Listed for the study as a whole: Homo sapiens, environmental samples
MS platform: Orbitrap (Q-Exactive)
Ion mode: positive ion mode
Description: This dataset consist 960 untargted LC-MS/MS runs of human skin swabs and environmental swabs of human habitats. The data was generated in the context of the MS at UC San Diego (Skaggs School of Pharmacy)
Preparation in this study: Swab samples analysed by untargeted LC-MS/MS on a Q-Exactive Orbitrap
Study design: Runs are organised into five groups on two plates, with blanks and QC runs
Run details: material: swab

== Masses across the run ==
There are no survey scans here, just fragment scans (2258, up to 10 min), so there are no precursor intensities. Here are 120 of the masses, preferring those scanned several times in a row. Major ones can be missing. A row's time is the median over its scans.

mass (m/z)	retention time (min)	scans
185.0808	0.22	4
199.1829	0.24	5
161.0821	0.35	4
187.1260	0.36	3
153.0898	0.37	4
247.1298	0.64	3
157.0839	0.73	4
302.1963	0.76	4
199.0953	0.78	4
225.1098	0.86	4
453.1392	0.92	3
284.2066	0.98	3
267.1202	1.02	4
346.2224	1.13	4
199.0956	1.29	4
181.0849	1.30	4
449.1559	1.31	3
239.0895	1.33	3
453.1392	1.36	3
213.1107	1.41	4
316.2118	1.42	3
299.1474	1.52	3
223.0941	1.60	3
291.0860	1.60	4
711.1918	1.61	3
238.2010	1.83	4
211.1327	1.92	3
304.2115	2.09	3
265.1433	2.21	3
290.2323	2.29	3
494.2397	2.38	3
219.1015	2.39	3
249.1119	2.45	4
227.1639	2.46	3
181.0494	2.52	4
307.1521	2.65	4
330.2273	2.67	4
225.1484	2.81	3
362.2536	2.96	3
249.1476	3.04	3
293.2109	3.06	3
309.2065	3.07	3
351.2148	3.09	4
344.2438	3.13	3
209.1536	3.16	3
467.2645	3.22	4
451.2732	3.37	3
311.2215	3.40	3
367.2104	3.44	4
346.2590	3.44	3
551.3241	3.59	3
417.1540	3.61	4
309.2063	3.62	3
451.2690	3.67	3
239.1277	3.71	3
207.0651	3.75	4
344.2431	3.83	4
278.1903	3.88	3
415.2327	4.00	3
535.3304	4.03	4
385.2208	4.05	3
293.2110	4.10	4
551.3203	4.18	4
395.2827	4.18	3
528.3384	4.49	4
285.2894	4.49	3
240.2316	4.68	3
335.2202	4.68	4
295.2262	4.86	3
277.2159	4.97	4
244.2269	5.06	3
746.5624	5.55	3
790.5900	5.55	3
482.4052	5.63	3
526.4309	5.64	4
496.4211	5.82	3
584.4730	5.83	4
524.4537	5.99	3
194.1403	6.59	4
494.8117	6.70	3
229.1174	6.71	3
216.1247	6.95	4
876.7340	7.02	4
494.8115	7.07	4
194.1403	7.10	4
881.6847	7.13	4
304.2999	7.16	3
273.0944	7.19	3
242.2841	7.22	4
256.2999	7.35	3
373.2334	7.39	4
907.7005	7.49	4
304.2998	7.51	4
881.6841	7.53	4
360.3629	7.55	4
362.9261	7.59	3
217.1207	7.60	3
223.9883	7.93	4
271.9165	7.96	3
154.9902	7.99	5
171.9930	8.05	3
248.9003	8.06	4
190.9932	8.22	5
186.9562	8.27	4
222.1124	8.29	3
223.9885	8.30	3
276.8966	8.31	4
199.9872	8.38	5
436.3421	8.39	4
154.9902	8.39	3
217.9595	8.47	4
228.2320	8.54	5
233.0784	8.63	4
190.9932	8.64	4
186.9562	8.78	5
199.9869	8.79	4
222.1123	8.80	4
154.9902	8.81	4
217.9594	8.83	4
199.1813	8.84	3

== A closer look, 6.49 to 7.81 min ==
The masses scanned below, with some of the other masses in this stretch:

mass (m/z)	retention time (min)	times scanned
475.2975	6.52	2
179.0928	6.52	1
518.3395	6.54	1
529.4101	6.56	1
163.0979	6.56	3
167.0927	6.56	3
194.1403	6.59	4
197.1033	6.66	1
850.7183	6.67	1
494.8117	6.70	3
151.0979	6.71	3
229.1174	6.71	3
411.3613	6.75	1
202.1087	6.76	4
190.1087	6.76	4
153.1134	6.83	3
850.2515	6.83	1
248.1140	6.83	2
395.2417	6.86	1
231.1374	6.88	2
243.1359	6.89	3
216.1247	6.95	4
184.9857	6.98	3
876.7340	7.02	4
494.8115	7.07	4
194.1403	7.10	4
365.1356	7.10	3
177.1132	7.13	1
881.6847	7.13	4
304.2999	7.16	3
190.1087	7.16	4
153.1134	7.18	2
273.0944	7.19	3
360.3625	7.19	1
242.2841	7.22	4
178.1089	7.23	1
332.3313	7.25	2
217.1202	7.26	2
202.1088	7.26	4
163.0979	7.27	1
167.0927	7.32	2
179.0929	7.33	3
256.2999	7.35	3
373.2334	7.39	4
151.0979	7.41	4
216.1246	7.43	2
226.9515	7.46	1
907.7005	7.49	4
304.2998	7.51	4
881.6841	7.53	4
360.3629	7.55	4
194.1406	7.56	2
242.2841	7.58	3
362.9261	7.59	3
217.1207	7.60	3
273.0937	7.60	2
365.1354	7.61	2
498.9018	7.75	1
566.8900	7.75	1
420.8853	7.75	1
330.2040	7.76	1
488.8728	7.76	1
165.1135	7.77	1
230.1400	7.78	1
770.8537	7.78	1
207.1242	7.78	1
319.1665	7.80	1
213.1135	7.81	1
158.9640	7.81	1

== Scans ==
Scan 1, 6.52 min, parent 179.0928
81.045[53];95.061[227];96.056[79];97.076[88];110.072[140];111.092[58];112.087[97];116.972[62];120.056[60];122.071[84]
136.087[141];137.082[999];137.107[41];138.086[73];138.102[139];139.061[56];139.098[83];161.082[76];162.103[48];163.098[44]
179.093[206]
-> Composition C8H11N4O+; not identified further. Confidence 0.96.
Peaks: m/z 179.093 C8H11N4O+ (precursor); m/z 161.082 C8H9N4+ (loss of H2O); m/z 139.061 C5H7N4O+ (loss of C3H4); m/z 137.082 C6H9N4+ (loss of C2H2O); m/z 136.087 C7H10N3+ (loss of HNCO); m/z 122.071 C6H8N3+ (loss of C2H3NO); m/z 120.056 C6H6N3+ (loss of C2H5NO); m/z 112.087 C5H10N3+ (loss of C3HNO); m/z 111.092 C6H11N2+ (loss of C2N2O); m/z 110.072 C5H8N3+ (loss of C3H3NO); m/z 97.076 C5H9N2+ (loss of C3H2N2O); m/z 96.056 C4H6N3+ (loss of C4H5NO); m/z 95.061 C5H7N2+ (loss of C3H4N2O); m/z 81.045 C4H5N2+ (loss of C4H6N2O)

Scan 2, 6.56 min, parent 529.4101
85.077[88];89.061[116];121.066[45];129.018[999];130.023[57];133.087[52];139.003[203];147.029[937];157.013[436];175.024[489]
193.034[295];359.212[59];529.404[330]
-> Ion C30H57O7+, likely [M+H]+ of C30H56O7; structure open. Confidence 0.97.
Peaks: m/z 529.404 C30H57O7+ (precursor); m/z 193.034 C6H9O7+; m/z 175.024 C6H7O6+; m/z 157.013 C6H5O5+; m/z 147.029 C5H7O5+; m/z 129.018 C5H5O4+
Candidates for C30H56O7 [M+H]+, with the chance of each: tris(2-ethylhexyl) 2-hydroxypropane-1,2,3-tricarboxylate, CCCCC(CC)COC(=O)CC(O)(CC(=O)OCC(CC)CCCC)C(=O)OCC(CC)CCCC: 0.09; trioctan-3-yl 2-hydroxypropane-1,2,3-tricarboxylate, CCCCCC(CC)OC(=O)CC(O)(CC(=O)OC(CC)CCCCC)C(=O)OC(CC)CCCCC: 0.05; trioctan-4-yl 2-hydroxypropane-1,2,3-tricarboxylate, CCCCC(CCC)OC(=O)CC(O)(CC(=O)OC(CCC)CCCC)C(=O)OC(CCC)CCCC: 0.04; trioctan-2-yl 2-hydroxypropane-1,2,3-tricarboxylate, CCCCCCC(C)OC(=O)CC(O)(CC(=O)OC(C)CCCCCC)C(=O)OC(C)CCCCCC: 0.04; 5-dodecoxy-3-dodecoxycarbonyl-3-hydroxy-5-oxopentanoic acid, CCCCCCCCCCCCOC(=O)CC(O)(CC(=O)O)C(=O)OCCCCCCCCCCCC: 0.03; other: 0.75

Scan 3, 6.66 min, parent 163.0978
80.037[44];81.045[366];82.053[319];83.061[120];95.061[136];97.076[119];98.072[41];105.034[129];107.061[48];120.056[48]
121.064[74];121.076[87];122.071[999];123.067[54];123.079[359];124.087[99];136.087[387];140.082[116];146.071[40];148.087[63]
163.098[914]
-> Composition C8H11N4+; not identified further. Confidence 1.00.
Peaks: m/z 163.098 C8H11N4+ (precursor); m/z 146.071 C8H8N3+ (loss of NH3); m/z 136.087 C7H10N3+ (loss of HCN); m/z 124.087 C6H10N3+ (loss of C2HN); m/z 122.071 C6H8N3+ (loss of C2H3N); m/z 121.076 C7H9N2+ (loss of CH2N2); m/z 120.056 C6H6N3+ (loss of C2H5N); m/z 107.061 C6H7N2+ (loss of C2H4N2); m/z 98.072 C4H8N3+ (loss of C4H3N); m/z 97.076 C5H9N2+ (loss of C3H2N2); m/z 95.061 C5H7N2+ (loss of C3H4N2); m/z 83.061 C4H7N2+ (loss of C4H4N2); m/z 81.045 C4H5N2+ (loss of C4H6N2)

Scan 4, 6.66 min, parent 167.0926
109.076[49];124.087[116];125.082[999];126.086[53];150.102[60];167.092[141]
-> Ion C7H11N4O+, likely [M+H]+ of C7H10N4O; structure open. Confidence 0.95.
Peaks: m/z 167.092 C7H11N4O+ (precursor); m/z 125.082 C5H9N4+ (loss of C2H2O); m/z 124.087 C6H10N3+ (loss of HNCO); m/z 109.076 C6H9N2+ (loss of CH2N2O)
Candidates for C7H10N4O [M+H]+, with the chance of each: CC(=O)Nc1nc(C)nc(C)n1 (in silico): 0.06; CC(=O)Nc1nnc(C)c(C)n1 (in silico): 0.05; N-[6-(methylamino)pyrimidin-4-yl]acetamide, CNc1cc(NC(C)=O)ncn1: 0.04; other: 0.85

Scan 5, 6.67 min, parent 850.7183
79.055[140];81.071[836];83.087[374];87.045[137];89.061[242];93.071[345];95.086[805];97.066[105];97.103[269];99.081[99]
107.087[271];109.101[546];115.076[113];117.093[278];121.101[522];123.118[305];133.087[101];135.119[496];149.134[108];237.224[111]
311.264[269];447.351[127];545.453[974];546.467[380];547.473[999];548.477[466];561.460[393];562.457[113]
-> Small ions: 133.087 C6H13O3+, 121.101 C9H13+, 109.101 C8H13+, 95.086 C7H11+. Formula: undetermined. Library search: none.

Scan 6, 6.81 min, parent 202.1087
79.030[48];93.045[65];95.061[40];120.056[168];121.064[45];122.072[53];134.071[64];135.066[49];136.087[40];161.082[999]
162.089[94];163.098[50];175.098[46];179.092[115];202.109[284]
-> Composition C10H12N5+; not identified further. Confidence 0.99.
Peaks: m/z 202.109 C10H12N5+ (precursor); m/z 175.098 C9H11N4+ (loss of HCN); m/z 163.098 C8H11N4+ (loss of C2HN); m/z 161.082 C8H9N4+ (loss of C2H3N); m/z 136.087 C7H10N3+ (loss of C3H2N2); m/z 135.066 C6H7N4+ (loss of C4H5N); m/z 134.071 C7H8N3+ (loss of C3H4N2); m/z 122.072 C6H8N3+ (loss of C4H4N2); m/z 120.056 C6H6N3+ (loss of C4H6N2); m/z 95.061 C5H7N2+ (loss of C5H5N3); m/z 93.045 C5H5N2+ (loss of C5H7N3); m/z 79.030 C4H3N2+ (loss of C6H9N3)

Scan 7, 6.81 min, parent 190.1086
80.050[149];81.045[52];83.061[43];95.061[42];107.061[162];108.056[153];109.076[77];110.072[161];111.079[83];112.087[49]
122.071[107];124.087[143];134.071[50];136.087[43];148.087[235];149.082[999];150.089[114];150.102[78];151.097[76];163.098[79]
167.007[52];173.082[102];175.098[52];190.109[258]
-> Composition C9H12N5+; not identified further. Confidence 0.97.
Peaks: m/z 190.109 C9H12N5+ (precursor); m/z 173.082 C9H9N4+ (loss of NH3); m/z 163.098 C8H11N4+ (loss of HCN); m/z 151.097 C7H11N4+ (loss of C2HN); m/z 150.102 C8H12N3+ (loss of CN2); m/z 149.082 C7H9N4+ (loss of C2H3N); m/z 148.087 C8H10N3+ (loss of CH2N2); m/z 136.087 C7H10N3+ (loss of C2H2N2); m/z 134.071 C7H8N3+ (loss of C2H4N2); m/z 124.087 C6H10N3+ (loss of C3H2N2); m/z 122.071 C6H8N3+ (loss of C3H4N2); m/z 112.087 C5H10N3+ (loss of C4H2N2); m/z 110.072 C5H8N3+ (loss of C4H4N2); m/z 109.076 C6H9N2+ (loss of C3H3N3); m/z 108.056 C5H6N3+ (loss of C4H6N2); m/z 107.061 C6H7N2+ (loss of C3H5N3); m/z 95.061 C5H7N2+ (loss of C4H5N3); m/z 83.061 C4H7N2+ (loss of C5H5N3); m/z 81.045 C4H5N2+ (loss of C5H7N3); m/z 80.050 C5H6N+ (loss of C4H6N4)

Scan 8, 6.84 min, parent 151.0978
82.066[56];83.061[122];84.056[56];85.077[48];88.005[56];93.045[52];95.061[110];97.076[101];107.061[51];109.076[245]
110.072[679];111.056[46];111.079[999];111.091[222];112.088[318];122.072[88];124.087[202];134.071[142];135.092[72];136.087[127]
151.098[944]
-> Composition C7H11N4+; not identified further. Confidence 0.99.
Peaks: m/z 151.098 C7H11N4+ (precursor); m/z 134.071 C7H8N3+ (loss of NH3); m/z 124.087 C6H10N3+ (loss of HCN); m/z 122.072 C6H8N3+ (loss of CH3N); m/z 112.088 C5H10N3+ (loss of C2HN); m/z 111.091 C6H11N2+ (loss of CN2); m/z 110.072 C5H8N3+ (loss of C2H3N); m/z 109.076 C6H9N2+ (loss of CH2N2); m/z 107.061 C6H7N2+ (loss of CH4N2); m/z 97.076 C5H9N2+ (loss of C2H2N2); m/z 95.061 C5H7N2+ (loss of C2H4N2); m/z 93.045 C5H5N2+ (loss of C2H6N2); m/z 85.077 C4H9N2+ (loss of C3H2N2); m/z 84.056 C3H6N3+ (loss of C4H5N); m/z 83.061 C4H7N2+ (loss of C3H4N2); m/z 82.066 C5H8N+ (loss of C2H3N3)

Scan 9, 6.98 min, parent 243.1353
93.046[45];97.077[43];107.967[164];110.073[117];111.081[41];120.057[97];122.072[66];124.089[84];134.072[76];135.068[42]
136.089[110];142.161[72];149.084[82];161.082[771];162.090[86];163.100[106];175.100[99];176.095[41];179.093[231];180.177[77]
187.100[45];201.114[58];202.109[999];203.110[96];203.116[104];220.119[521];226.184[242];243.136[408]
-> Composition C12H15N6+; not identified further. Another ion of the same compound would help confirm this. Confidence 0.97.
Peaks: m/z 243.136 C12H15N6+ (precursor); m/z 203.116 C10H13N5+•; m/z 202.109 C10H12N5+ (loss of C2H3N); m/z 201.114 C11H13N4+ (loss of CH2N2); m/z 161.082 C8H9N4+ (loss of C4H6N2); m/z 122.072 C6H8N3+ (loss of C6H7N3)

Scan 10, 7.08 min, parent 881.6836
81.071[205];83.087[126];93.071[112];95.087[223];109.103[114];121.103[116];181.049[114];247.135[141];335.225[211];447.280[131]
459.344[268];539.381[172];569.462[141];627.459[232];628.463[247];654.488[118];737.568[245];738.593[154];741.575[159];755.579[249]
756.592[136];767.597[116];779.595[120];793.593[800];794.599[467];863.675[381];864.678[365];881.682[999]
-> Mass differences fit H2O to 863.675. Small ions: 81.071 C6H9+. Formula: undetermined. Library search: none.

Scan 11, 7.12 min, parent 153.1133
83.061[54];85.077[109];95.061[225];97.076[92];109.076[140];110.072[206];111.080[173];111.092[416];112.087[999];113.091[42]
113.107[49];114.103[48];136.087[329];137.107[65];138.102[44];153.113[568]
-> Composition C7H13N4+; not identified further. Confidence 1.00.
Peaks: m/z 153.113 C7H13N4+ (precursor); m/z 136.087 C7H10N3+ (loss of NH3); m/z 114.103 C5H12N3+ (loss of C2HN); m/z 113.107 C6H13N2+ (loss of CN2); m/z 112.087 C5H10N3+ (loss of C2H3N); m/z 111.092 C6H11N2+ (loss of CH2N2); m/z 110.072 C5H8N3+ (loss of C2H5N); m/z 109.076 C6H9N2+ (loss of CH4N2); m/z 97.076 C5H9N2+ (loss of C2H4N2); m/z 95.061 C5H7N2+ (loss of C2H6N2); m/z 85.077 C4H9N2+ (loss of C3H4N2); m/z 83.061 C4H7N2+ (loss of C3H6N2)

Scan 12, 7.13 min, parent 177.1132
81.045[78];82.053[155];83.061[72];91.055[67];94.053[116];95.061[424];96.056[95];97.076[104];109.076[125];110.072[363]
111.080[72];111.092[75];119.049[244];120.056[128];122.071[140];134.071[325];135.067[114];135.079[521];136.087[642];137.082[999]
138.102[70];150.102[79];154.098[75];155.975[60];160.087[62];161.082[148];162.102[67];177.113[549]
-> Composition C9H13N4+; not identified further. Confidence 0.99.
Peaks: m/z 177.113 C9H13N4+ (precursor); m/z 161.082 C8H9N4+ (loss of CH4); m/z 160.087 C9H10N3+ (loss of NH3); m/z 150.102 C8H12N3+ (loss of HCN); m/z 138.102 C7H12N3+ (loss of C2HN); m/z 137.082 C6H9N4+ (loss of C3H4); m/z 136.087 C7H10N3+ (loss of C2H3N); m/z 135.079 C7H9N3+•; m/z 135.067 C6H7N4+ (loss of C3H6); m/z 134.071 C7H8N3+ (loss of C2H5N); m/z 122.071 C6H8N3+ (loss of C3H5N); m/z 120.056 C6H6N3+ (loss of C3H7N); m/z 111.092 C6H11N2+ (loss of C3H2N2); m/z 110.072 C5H8N3+ (loss of C4H5N); m/z 109.076 C6H9N2+ (loss of C3H4N2); m/z 97.076 C5H9N2+ (loss of C4H4N2); m/z 96.056 C4H6N3+ (loss of C5H7N); m/z 95.061 C5H7N2+ (loss of C4H6N2); m/z 94.053 C5H6N2+•; m/z 91.055 C7H7+ (loss of C2H6N4); m/z 83.061 C4H7N2+ (loss of C5H6N2); m/z 81.045 C4H5N2+ (loss of C5H8N2)

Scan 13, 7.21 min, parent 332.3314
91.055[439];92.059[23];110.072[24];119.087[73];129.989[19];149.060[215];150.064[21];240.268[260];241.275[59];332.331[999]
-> Composition C23H42N+; not identified further. Confidence 1.00.
Peaks: m/z 332.331 C23H42N+ (precursor); m/z 240.268 C16H34N+ (loss of C7H8); m/z 91.055 C7H7+

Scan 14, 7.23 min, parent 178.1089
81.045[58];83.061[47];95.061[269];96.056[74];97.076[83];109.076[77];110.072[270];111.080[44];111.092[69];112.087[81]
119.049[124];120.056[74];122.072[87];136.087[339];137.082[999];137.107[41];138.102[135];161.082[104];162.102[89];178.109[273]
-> Composition C8H12N5+; not identified further. Confidence 1.00.
Peaks: m/z 178.109 C8H12N5+ (precursor); m/z 161.082 C8H9N4+ (loss of NH3); m/z 138.102 C7H12N3+ (loss of CN2); m/z 137.082 C6H9N4+ (loss of C2H3N); m/z 136.087 C7H10N3+ (loss of CH2N2); m/z 122.072 C6H8N3+ (loss of C2H4N2); m/z 120.056 C6H6N3+ (loss of C2H6N2); m/z 112.087 C5H10N3+ (loss of C3H2N2); m/z 111.092 C6H11N2+ (loss of C2HN3); m/z 110.072 C5H8N3+ (loss of C3H4N2); m/z 109.076 C6H9N2+ (loss of C2H3N3); m/z 97.076 C5H9N2+ (loss of C3H3N3); m/z 96.056 C4H6N3+ (loss of C4H6N2); m/z 95.061 C5H7N2+ (loss of C3H5N3); m/z 83.061 C4H7N2+ (loss of C4H5N3); m/z 81.045 C4H5N2+ (loss of C4H7N3)

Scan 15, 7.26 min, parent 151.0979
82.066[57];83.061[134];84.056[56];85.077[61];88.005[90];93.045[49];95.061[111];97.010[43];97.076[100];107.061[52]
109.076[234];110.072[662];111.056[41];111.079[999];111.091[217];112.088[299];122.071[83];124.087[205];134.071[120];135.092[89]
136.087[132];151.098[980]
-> Composition C7H11N4+; not identified further. Confidence 0.99.
Peaks: m/z 151.098 C7H11N4+ (precursor); m/z 134.071 C7H8N3+ (loss of NH3); m/z 124.087 C6H10N3+ (loss of HCN); m/z 122.071 C6H8N3+ (loss of CH3N); m/z 112.088 C5H10N3+ (loss of C2HN); m/z 111.091 C6H11N2+ (loss of CN2); m/z 110.072 C5H8N3+ (loss of C2H3N); m/z 109.076 C6H9N2+ (loss of CH2N2); m/z 107.061 C6H7N2+ (loss of CH4N2); m/z 97.076 C5H9N2+ (loss of C2H2N2); m/z 95.061 C5H7N2+ (loss of C2H4N2); m/z 93.045 C5H5N2+ (loss of C2H6N2); m/z 85.077 C4H9N2+ (loss of C3H2N2); m/z 84.056 C3H6N3+ (loss of C4H5N); m/z 83.061 C4H7N2+ (loss of C3H4N2); m/z 82.066 C5H8N+ (loss of C2H3N3)

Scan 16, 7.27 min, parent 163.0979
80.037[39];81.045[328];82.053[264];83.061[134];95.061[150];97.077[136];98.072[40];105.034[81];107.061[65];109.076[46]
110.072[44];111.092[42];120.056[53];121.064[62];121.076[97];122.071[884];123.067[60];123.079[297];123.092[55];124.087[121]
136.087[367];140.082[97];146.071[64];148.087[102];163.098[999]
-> Composition C8H11N4+; not identified further. Confidence 1.00.
Peaks: m/z 163.098 C8H11N4+ (precursor); m/z 146.071 C8H8N3+ (loss of NH3); m/z 136.087 C7H10N3+ (loss of HCN); m/z 124.087 C6H10N3+ (loss of C2HN); m/z 122.071 C6H8N3+ (loss of C2H3N); m/z 121.076 C7H9N2+ (loss of CH2N2); m/z 120.056 C6H6N3+ (loss of C2H5N); m/z 110.072 C5H8N3+ (loss of C3H3N); m/z 109.076 C6H9N2+ (loss of C2H2N2); m/z 107.061 C6H7N2+ (loss of C2H4N2); m/z 98.072 C4H8N3+ (loss of C4H3N); m/z 97.077 C5H9N2+ (loss of C3H2N2); m/z 95.061 C5H7N2+ (loss of C3H4N2); m/z 83.061 C4H7N2+ (loss of C4H4N2); m/z 81.045 C4H5N2+ (loss of C4H6N2)

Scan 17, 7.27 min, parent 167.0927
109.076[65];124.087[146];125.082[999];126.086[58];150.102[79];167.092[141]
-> Ion C7H11N4O+, likely [M+H]+ of C7H10N4O; structure open. Confidence 0.95. Class: Organonitrogen compounds.
Peaks: m/z 167.092 C7H11N4O+ (precursor); m/z 125.082 C5H9N4+ (loss of C2H2O); m/z 124.087 C6H10N3+ (loss of HNCO); m/z 109.076 C6H9N2+ (loss of CH2N2O)
Candidates for C7H10N4O [M+H]+, with the chance of each: CC(=O)Nc1nc(C)nc(C)n1 (in silico): 0.06; CC(=O)Nc1nnc(C)c(C)n1 (in silico): 0.05; N-[6-(methylamino)pyrimidin-4-yl]acetamide, CNc1cc(NC(C)=O)ncn1: 0.04; other: 0.85

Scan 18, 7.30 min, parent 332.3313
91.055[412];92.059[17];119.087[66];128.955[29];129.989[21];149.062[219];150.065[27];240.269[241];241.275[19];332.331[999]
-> Composition C23H42N+; not identified further. Confidence 1.00. Class: Benzene and substituted derivatives.
Peaks: m/z 332.331 C23H42N+ (precursor); m/z 240.269 C16H34N+ (loss of C7H8); m/z 91.055 C7H7+

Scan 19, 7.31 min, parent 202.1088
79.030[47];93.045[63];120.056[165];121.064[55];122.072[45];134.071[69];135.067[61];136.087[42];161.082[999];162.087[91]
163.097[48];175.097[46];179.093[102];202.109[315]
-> Composition C10H12N5+; not identified further. Confidence 0.99.
Peaks: m/z 202.109 C10H12N5+ (precursor); m/z 175.097 C9H11N4+ (loss of HCN); m/z 163.097 C8H11N4+ (loss of C2HN); m/z 161.082 C8H9N4+ (loss of C2H3N); m/z 136.087 C7H10N3+ (loss of C3H2N2); m/z 135.067 C6H7N4+ (loss of C4H5N); m/z 134.071 C7H8N3+ (loss of C3H4N2); m/z 122.072 C6H8N3+ (loss of C4H4N2); m/z 120.056 C6H6N3+ (loss of C4H6N2); m/z 93.045 C5H5N2+ (loss of C5H7N3); m/z 79.030 C4H3N2+ (loss of C6H9N3)

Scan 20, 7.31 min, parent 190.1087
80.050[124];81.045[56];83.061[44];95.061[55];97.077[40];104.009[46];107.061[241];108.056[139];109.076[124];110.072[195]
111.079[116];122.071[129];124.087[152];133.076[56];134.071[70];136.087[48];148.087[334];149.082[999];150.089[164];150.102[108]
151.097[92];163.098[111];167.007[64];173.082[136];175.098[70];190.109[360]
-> Composition C9H12N5+; not identified further. Confidence 0.97.
Peaks: m/z 190.109 C9H12N5+ (precursor); m/z 173.082 C9H9N4+ (loss of NH3); m/z 163.098 C8H11N4+ (loss of HCN); m/z 151.097 C7H11N4+ (loss of C2HN); m/z 150.102 C8H12N3+ (loss of CN2); m/z 149.082 C7H9N4+ (loss of C2H3N); m/z 148.087 C8H10N3+ (loss of CH2N2); m/z 136.087 C7H10N3+ (loss of C2H2N2); m/z 134.071 C7H8N3+ (loss of C2H4N2); m/z 133.076 C8H9N2+ (loss of CH3N3); m/z 124.087 C6H10N3+ (loss of C3H2N2); m/z 122.071 C6H8N3+ (loss of C3H4N2); m/z 110.072 C5H8N3+ (loss of C4H4N2); m/z 109.076 C6H9N2+ (loss of C3H3N3); m/z 108.056 C5H6N3+ (loss of C4H6N2); m/z 107.061 C6H7N2+ (loss of C3H5N3); m/z 97.077 C5H9N2+ (loss of C4H3N3); m/z 95.061 C5H7N2+ (loss of C4H5N3); m/z 83.061 C4H7N2+ (loss of C5H5N3); m/z 81.045 C4H5N2+ (loss of C5H7N3); m/z 80.050 C5H6N+ (loss of C4H6N4)

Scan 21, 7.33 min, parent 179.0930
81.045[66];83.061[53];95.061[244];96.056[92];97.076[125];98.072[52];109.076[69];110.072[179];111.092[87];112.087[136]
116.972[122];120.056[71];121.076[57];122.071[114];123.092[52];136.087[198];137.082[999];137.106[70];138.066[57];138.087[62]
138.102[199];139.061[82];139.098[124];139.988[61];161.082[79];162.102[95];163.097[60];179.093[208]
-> Composition C8H11N4O+; not identified further. Confidence 0.96.
Peaks: m/z 179.093 C8H11N4O+ (precursor); m/z 161.082 C8H9N4+ (loss of H2O); m/z 139.061 C5H7N4O+ (loss of C3H4); m/z 138.066 C6H8N3O+ (loss of C2H3N); m/z 137.082 C6H9N4+ (loss of C2H2O); m/z 136.087 C7H10N3+ (loss of HNCO); m/z 122.071 C6H8N3+ (loss of C2H3NO); m/z 121.076 C7H9N2+ (loss of CH2N2O); m/z 120.056 C6H6N3+ (loss of C2H5NO); m/z 112.087 C5H10N3+ (loss of C3HNO); m/z 111.092 C6H11N2+ (loss of C2N2O); m/z 110.072 C5H8N3+ (loss of C3H3NO); m/z 109.076 C6H9N2+ (loss of C2H2N2O); m/z 98.072 C4H8N3+ (loss of C4H3NO); m/z 97.076 C5H9N2+ (loss of C3H2N2O); m/z 96.056 C4H6N3+ (loss of C4H5NO); m/z 95.061 C5H7N2+ (loss of C3H4N2O); m/z 83.061 C4H7N2+ (loss of C4H4N2O); m/z 81.045 C4H5N2+ (loss of C4H6N2O)

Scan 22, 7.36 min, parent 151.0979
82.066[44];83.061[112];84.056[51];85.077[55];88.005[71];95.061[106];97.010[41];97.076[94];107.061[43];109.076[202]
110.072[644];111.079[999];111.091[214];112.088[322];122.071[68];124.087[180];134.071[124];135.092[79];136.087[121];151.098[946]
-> Composition C7H11N4+; not identified further. Confidence 0.99.
Peaks: m/z 151.098 C7H11N4+ (precursor); m/z 134.071 C7H8N3+ (loss of NH3); m/z 124.087 C6H10N3+ (loss of HCN); m/z 122.071 C6H8N3+ (loss of CH3N); m/z 112.088 C5H10N3+ (loss of C2HN); m/z 111.091 C6H11N2+ (loss of CN2); m/z 110.072 C5H8N3+ (loss of C2H3N); m/z 109.076 C6H9N2+ (loss of CH2N2); m/z 107.061 C6H7N2+ (loss of CH4N2); m/z 97.076 C5H9N2+ (loss of C2H2N2); m/z 95.061 C5H7N2+ (loss of C2H4N2); m/z 85.077 C4H9N2+ (loss of C3H2N2); m/z 84.056 C3H6N3+ (loss of C4H5N); m/z 83.061 C4H7N2+ (loss of C3H4N2); m/z 82.066 C5H8N+ (loss of C2H3N3)

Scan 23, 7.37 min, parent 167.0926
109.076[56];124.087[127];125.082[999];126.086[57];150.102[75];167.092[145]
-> Ion C7H11N4O+, likely [M+H]+ of C7H10N4O; structure open. Confidence 0.95. Class: Organonitrogen compounds.
Peaks: m/z 167.092 C7H11N4O+ (precursor); m/z 125.082 C5H9N4+ (loss of C2H2O); m/z 124.087 C6H10N3+ (loss of HNCO); m/z 109.076 C6H9N2+ (loss of CH2N2O)
Candidates for C7H10N4O [M+H]+, with the chance of each: CC(=O)Nc1nc(C)nc(C)n1 (in silico): 0.06; CC(=O)Nc1nnc(C)c(C)n1 (in silico): 0.05; N-[6-(methylamino)pyrimidin-4-yl]acetamide, CNc1cc(NC(C)=O)ncn1: 0.04; other: 0.85

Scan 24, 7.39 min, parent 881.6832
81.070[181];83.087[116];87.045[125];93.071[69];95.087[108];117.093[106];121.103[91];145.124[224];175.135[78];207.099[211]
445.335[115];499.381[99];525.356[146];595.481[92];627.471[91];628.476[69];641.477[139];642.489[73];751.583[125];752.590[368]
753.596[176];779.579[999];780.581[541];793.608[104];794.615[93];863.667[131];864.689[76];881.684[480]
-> Small ions: 87.045 C4H7O2+, 81.070 C6H9+. Formula: undetermined. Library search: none.

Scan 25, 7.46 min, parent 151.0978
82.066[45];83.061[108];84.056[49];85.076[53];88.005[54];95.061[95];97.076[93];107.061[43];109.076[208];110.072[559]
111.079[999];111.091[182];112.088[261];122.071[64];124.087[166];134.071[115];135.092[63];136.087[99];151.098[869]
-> Composition C7H11N4+; not identified further. Confidence 0.99.
Peaks: m/z 151.098 C7H11N4+ (precursor); m/z 134.071 C7H8N3+ (loss of NH3); m/z 124.087 C6H10N3+ (loss of HCN); m/z 122.071 C6H8N3+ (loss of CH3N); m/z 112.088 C5H10N3+ (loss of C2HN); m/z 111.091 C6H11N2+ (loss of CN2); m/z 110.072 C5H8N3+ (loss of C2H3N); m/z 109.076 C6H9N2+ (loss of CH2N2); m/z 107.061 C6H7N2+ (loss of CH4N2); m/z 97.076 C5H9N2+ (loss of C2H2N2); m/z 95.061 C5H7N2+ (loss of C2H4N2); m/z 85.076 C4H9N2+ (loss of C3H2N2); m/z 84.056 C3H6N3+ (loss of C4H5N); m/z 83.061 C4H7N2+ (loss of C3H4N2); m/z 82.066 C5H8N+ (loss of C2H3N3)

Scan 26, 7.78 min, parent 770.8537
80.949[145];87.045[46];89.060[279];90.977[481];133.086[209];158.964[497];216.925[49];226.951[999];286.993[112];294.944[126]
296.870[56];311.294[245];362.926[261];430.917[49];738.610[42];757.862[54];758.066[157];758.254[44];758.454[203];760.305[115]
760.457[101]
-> Small ions: 133.086 C6H13O3+, 89.060 C4H9O2+. Formula: undetermined. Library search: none.

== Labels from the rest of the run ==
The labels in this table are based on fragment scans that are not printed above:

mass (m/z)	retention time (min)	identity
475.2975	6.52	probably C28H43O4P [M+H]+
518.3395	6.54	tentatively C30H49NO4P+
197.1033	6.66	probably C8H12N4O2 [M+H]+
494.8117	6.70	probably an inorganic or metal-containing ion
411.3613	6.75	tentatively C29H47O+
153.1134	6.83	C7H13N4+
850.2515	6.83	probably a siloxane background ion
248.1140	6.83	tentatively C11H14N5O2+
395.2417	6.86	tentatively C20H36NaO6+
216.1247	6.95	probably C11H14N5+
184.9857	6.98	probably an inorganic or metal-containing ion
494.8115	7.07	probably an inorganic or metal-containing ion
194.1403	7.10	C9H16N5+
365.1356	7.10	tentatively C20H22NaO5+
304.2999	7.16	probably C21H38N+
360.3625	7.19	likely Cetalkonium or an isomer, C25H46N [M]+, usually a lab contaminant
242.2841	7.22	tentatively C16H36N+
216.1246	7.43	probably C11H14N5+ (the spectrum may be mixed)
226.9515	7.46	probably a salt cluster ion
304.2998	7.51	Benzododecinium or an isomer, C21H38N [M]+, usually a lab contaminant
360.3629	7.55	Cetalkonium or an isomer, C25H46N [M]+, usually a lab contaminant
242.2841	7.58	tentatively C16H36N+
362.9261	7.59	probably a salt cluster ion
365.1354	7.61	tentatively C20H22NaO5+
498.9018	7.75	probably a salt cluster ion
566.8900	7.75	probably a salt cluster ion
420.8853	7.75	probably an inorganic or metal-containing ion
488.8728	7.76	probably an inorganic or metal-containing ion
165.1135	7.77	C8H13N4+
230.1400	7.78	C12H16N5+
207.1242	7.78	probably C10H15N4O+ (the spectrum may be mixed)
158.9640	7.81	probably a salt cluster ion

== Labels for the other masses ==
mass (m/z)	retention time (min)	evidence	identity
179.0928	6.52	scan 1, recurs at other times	C8H11N4O+ (perhaps background, or a peak's tail)
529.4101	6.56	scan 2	probably C30H56O7 [M+H]+
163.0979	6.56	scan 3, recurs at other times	C8H11N4+ (perhaps background, or a peak's tail)
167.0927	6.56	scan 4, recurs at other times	probably C7H10N4O [M+H]+ (perhaps background, or a peak's tail)
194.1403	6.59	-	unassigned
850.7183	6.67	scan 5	unassigned
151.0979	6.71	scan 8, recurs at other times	C7H11N4+ (perhaps background, or a peak's tail)
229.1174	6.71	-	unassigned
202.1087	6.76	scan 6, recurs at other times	C10H12N5+ (perhaps background, or a peak's tail)
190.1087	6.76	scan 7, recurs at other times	C9H12N5+ (perhaps background, or a peak's tail)
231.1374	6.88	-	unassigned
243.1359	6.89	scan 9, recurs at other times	probably C12H15N6+ (perhaps background, or a peak's tail)
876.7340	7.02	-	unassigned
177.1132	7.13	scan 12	C9H13N4+
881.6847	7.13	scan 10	unassigned
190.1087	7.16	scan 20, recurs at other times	C9H12N5+ (perhaps background, or a peak's tail)
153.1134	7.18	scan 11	C7H13N4+
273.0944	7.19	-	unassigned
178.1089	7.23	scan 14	C8H12N5+
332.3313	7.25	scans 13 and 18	C23H42N+
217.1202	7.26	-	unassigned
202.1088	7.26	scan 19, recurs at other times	C10H12N5+ (perhaps background, or a peak's tail)
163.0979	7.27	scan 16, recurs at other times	C8H11N4+ (perhaps background, or a peak's tail)
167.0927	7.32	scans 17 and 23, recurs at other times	probably C7H10N4O [M+H]+ (perhaps background, or a peak's tail)
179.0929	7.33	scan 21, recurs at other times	C8H11N4O+ (perhaps background, or a peak's tail)
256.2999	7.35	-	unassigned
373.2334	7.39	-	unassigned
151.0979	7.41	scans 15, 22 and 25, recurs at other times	C7H11N4+ (perhaps background, or a peak's tail)
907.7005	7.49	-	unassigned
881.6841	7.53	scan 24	unassigned
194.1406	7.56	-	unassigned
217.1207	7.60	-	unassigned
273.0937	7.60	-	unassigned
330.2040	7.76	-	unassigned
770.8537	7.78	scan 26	unassigned
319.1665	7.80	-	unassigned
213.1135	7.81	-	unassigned